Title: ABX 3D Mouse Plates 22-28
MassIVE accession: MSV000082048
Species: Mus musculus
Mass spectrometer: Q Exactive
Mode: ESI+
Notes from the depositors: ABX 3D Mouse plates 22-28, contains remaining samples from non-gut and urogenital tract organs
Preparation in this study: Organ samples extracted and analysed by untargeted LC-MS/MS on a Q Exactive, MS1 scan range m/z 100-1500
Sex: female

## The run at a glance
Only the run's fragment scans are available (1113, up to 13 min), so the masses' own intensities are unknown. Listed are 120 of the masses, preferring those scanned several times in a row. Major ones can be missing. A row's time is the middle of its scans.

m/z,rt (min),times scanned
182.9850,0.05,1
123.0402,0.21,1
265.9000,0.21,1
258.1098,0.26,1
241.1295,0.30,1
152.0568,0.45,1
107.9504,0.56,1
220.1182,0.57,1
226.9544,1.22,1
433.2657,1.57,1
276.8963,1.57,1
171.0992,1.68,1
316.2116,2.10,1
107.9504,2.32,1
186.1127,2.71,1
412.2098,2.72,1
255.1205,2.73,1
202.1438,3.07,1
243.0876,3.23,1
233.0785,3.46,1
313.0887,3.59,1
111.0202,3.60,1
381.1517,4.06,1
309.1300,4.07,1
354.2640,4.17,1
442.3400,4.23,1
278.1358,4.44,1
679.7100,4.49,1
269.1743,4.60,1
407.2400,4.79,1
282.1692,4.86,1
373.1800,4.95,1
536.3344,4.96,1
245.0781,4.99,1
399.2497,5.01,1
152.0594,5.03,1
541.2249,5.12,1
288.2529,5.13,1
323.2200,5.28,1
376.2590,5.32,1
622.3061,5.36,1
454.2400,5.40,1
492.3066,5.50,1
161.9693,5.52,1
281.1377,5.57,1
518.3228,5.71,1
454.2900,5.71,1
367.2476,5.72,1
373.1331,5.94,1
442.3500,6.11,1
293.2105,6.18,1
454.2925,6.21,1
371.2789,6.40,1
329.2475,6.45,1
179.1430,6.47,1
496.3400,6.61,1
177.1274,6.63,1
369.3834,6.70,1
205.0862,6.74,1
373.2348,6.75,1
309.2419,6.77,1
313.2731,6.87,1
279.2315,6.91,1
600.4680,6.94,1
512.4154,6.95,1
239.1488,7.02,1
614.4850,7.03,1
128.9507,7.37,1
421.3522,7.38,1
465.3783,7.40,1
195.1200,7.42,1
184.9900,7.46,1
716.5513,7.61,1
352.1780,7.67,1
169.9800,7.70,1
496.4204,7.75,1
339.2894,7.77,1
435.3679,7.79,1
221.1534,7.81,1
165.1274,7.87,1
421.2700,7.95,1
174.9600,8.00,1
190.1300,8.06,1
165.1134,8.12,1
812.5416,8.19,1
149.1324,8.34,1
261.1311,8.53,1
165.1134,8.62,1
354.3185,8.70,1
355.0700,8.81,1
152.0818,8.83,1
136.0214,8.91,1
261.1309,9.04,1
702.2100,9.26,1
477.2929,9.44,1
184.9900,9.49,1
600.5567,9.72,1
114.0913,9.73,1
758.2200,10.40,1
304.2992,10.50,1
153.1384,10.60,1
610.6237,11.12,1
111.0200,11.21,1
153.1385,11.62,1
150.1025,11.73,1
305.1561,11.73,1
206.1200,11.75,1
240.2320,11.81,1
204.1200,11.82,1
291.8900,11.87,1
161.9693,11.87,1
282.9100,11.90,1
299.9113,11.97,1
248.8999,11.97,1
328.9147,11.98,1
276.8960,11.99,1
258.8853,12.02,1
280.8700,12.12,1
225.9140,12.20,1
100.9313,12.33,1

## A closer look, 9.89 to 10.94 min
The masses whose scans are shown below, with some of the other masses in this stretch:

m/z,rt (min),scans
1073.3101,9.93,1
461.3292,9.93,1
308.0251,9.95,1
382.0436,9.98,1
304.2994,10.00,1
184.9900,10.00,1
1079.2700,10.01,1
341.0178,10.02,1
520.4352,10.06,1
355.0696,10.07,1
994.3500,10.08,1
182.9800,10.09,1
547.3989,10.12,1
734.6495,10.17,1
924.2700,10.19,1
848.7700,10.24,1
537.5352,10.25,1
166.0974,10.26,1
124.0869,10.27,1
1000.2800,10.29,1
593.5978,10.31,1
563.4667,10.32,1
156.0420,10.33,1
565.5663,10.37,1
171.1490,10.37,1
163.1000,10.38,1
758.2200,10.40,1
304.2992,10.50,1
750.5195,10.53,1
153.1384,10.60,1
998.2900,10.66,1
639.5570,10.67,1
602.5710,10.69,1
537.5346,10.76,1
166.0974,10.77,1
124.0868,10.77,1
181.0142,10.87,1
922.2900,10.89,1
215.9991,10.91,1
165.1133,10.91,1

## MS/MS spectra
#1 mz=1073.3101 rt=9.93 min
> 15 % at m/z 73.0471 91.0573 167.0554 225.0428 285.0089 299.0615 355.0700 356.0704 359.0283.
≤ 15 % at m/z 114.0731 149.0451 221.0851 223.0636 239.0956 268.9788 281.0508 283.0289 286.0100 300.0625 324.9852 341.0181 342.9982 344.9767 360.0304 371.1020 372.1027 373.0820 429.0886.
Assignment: Reads as siloxane background ion.

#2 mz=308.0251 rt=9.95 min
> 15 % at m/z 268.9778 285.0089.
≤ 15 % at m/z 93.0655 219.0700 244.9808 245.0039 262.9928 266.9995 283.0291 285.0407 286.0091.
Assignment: Reads as siloxane background ion.

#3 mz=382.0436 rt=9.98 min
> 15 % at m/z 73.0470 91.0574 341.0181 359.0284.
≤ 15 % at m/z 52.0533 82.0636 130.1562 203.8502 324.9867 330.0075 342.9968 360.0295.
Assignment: Reads as siloxane background ion.

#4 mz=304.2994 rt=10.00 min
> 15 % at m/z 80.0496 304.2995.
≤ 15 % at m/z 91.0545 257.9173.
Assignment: The ion is C21H38N+. Likely class: Pyridines and derivatives.
Fragment ions: m/z 304.2995 C21H38N+ (precursor); m/z 91.0545 C7H7+; m/z 80.0496 C5H6N+

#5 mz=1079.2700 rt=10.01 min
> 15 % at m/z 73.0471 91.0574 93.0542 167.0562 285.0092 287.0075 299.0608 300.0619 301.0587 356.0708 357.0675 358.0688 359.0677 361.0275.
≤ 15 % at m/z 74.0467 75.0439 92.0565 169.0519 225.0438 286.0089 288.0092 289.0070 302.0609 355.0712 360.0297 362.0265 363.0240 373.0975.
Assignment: By mass alone: 93.0542 C3H9O3+, 75.0439 C3H7O2+.

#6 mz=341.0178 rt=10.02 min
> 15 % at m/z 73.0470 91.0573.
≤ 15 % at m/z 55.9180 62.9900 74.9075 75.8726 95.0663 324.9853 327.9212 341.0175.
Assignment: Reads as metal adduct ion.

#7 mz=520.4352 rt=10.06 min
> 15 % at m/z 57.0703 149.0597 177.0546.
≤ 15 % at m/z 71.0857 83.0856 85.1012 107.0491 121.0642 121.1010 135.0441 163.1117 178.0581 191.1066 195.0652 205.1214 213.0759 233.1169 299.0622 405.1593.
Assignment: Ion C32H58NO4+, likely [M+NH4]+ of C32H54O4; structure open.
Fragment ions: m/z 233.1169 C14H17O3+; m/z 195.0652 C10H11O4+; m/z 177.0546 C10H9O3+; m/z 149.0597 C9H9O2+; m/z 135.0441 C8H7O2+; m/z 107.0491 C7H7O+; m/z 71.0857 C5H11+; m/z 57.0703 C4H9+

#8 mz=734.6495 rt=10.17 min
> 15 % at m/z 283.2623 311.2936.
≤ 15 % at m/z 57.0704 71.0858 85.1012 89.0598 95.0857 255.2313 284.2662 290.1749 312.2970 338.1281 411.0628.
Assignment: Candidate ion formulas, none certain: C42H88NO8+ 0.84. Under C42H88NO8+: fragment formulas: 311.2936 C20H39O2+, 283.2623 C18H35O2+, 255.2313 C16H31O2+, 95.0857 C7H11+, 85.1012 C6H13+, 71.0858 C5H11+, 57.0704 C4H9+.

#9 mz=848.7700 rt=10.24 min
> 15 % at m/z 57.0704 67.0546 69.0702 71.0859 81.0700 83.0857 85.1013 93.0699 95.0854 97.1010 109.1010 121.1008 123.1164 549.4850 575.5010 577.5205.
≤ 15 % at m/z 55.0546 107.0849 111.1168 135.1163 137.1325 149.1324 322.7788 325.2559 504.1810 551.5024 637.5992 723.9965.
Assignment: Level 3: TG 50:2 | C53H98O6 | [M+NH4]+. Sum composition; the individual chains are not resolved.
Fragment ions: m/z 577.5205 C37H69O4+; m/z 575.5010 C37H67O4+; m/z 551.5024 C35H67O4+; m/z 149.1324 C11H17+; m/z 137.1325 C10H17+; m/z 135.1163 C10H15+; m/z 123.1164 C9H15+; m/z 121.1008 C9H13+; m/z 111.1168 C8H15+; m/z 109.1010 C8H13+; m/z 107.0849 C8H11+; m/z 97.1010 C7H13+; m/z 95.0854 C7H11+; m/z 93.0699 C7H9+; m/z 85.1013 C6H13+; m/z 83.0857 C6H11+; m/z 81.0700 C6H9+; m/z 71.0859 C5H11+; m/z 69.0702 C5H9+; m/z 67.0546 C5H7+; m/z 57.0704 C4H9+; m/z 55.0546 C4H7+

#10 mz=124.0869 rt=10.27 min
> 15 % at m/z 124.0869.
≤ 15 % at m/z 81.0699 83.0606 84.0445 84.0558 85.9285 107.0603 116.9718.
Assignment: The ion is C6H10N3+. Likely class: Diazines.
Fragment ions: m/z 124.0869 C6H10N3+ (precursor); m/z 107.0603 C6H7N2+ (loss of NH3); m/z 84.0558 C3H6N3+ (loss of C3H4); m/z 83.0606 C4H7N2+ (loss of C2H3N)

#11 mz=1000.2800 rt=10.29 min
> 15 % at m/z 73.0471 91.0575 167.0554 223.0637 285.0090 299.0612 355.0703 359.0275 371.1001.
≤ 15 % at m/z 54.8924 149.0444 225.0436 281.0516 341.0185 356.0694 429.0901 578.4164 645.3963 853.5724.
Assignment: Reads as siloxane background ion.

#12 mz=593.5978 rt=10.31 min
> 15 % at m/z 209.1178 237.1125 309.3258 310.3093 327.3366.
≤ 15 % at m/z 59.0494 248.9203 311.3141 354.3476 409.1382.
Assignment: Likely CCCCCCCCCCCCCCCCCC(=O)NCCNC(=O)CCCCCCCCCCCCCCCCC or a close isomer (C38H76N2O2, [M+H]+).
Fragment ions: m/z 327.3366 C20H43N2O+; m/z 310.3093 C20H40NO+; m/z 309.3258 C20H41N2+

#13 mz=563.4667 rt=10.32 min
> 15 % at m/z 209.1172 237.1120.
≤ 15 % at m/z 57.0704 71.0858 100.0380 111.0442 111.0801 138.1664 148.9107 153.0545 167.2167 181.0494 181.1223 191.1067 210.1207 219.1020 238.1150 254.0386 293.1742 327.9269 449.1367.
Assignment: The ion is C35H63O5+.
Fragment ions: m/z 293.1742 C17H25O4+; m/z 237.1120 C13H17O4+; m/z 219.1020 C13H15O3+; m/z 209.1172 C12H17O3+; m/z 191.1067 C12H15O2+; m/z 181.0494 C9H9O4+; m/z 153.0545 C8H9O3+; m/z 111.0442 C6H7O2+; m/z 57.0704 C4H9+

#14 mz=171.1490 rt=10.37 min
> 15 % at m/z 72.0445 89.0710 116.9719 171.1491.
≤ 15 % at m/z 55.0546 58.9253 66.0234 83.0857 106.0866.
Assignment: Ion C9H19N2O+, likely [M+H]+ of C9H18N2O; structure open.
Fragment ions: m/z 171.1491 C9H19N2O+ (precursor); m/z 89.0710 C3H9N2O+ (loss of C6H10); m/z 83.0857 C6H11+ (loss of C3H8N2O); m/z 72.0445 C3H6NO+ (loss of C6H13N); m/z 55.0546 C4H7+
Chance of each structure for C9H18N2O [M+H]+: 3-Cyclohexyl-1,1-dimethylurea, CN(C)C(=O)NC1CCCCC1 (0.42); none of these (0.58)

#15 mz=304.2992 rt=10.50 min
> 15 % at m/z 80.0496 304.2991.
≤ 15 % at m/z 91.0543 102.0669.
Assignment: The ion is C21H38N+.
Fragment ions: m/z 304.2991 C21H38N+ (precursor); m/z 91.0543 C7H7+; m/z 80.0496 C5H6N+

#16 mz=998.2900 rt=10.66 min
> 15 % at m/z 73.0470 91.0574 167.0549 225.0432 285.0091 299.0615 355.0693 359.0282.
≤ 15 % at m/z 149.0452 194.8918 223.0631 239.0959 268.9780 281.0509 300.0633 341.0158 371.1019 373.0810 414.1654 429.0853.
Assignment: Reads as siloxane background ion.

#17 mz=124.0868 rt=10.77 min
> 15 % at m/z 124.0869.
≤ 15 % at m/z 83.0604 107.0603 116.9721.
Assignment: The ion is C6H10N3+.
Fragment ions: m/z 124.0869 C6H10N3+ (precursor); m/z 107.0603 C6H7N2+ (loss of NH3); m/z 83.0604 C4H7N2+ (loss of C2H3N)

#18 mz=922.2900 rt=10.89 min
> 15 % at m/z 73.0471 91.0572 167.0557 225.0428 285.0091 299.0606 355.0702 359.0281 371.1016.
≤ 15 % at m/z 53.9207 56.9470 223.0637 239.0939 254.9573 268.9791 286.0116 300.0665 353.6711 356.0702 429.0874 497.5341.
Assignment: Reads as siloxane background ion.

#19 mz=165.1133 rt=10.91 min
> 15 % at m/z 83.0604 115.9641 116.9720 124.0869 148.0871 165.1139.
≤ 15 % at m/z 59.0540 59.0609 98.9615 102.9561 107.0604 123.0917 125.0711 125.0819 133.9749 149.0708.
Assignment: The ion is C8H13N4+.
Fragment ions: m/z 165.1139 C8H13N4+ (precursor); m/z 148.0871 C8H10N3+ (loss of NH3); m/z 125.0819 C5H9N4+ (loss of C3H4); m/z 124.0869 C6H10N3+ (loss of C2H3N); m/z 123.0917 C7H11N2+ (loss of CH2N2); m/z 107.0604 C6H7N2+ (loss of C2H6N2); m/z 83.0604 C4H7N2+ (loss of C4H6N2); m/z 59.0609 C2H7N2+

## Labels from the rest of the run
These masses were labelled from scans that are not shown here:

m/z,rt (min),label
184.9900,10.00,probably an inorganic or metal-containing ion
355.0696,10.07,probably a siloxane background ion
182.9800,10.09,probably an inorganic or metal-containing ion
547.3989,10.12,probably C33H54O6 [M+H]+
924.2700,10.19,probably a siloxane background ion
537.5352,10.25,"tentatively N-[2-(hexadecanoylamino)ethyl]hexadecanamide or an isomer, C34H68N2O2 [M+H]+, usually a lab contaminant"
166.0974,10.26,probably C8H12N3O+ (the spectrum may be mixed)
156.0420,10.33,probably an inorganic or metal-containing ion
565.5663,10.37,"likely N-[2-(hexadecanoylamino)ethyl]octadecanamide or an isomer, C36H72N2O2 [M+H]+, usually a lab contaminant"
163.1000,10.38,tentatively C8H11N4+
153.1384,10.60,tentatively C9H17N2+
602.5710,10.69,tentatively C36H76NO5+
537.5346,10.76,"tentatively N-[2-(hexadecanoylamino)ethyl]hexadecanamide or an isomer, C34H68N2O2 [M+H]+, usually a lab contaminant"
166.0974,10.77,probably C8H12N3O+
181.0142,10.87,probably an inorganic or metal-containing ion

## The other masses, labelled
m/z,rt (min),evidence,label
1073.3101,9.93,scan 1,probably a siloxane background ion
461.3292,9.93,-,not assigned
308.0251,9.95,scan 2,probably a siloxane background ion
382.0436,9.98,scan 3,probably a siloxane background ion
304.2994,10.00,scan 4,C21H38N+
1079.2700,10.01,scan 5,not assigned
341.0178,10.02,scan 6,probably a metal adduct ion
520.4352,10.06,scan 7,probably C32H54O4 [M+NH4]+
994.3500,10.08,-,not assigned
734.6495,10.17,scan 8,not assigned
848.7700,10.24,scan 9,"TG 50:2, C53H98O6 [M+NH4]+"
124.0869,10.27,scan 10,C6H10N3+
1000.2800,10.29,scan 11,probably a siloxane background ion
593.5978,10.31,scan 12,"likely CCCCCCCCCCCCCCCCCC(=O)NCCNC(=O)CCCCCCCCCCCCCCCCC or an isomer, C38H76N2O2 [M+H]+, usually a lab contaminant"
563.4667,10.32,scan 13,C35H63O5+
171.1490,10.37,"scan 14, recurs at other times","probably C9H18N2O [M+H]+ (perhaps background, or a peak's tail)"
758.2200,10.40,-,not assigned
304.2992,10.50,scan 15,C21H38N+
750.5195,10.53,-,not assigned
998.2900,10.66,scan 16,probably a siloxane background ion
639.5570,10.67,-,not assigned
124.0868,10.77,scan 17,C6H10N3+
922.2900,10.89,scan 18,probably a siloxane background ion
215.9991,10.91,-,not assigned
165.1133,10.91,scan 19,C8H13N4+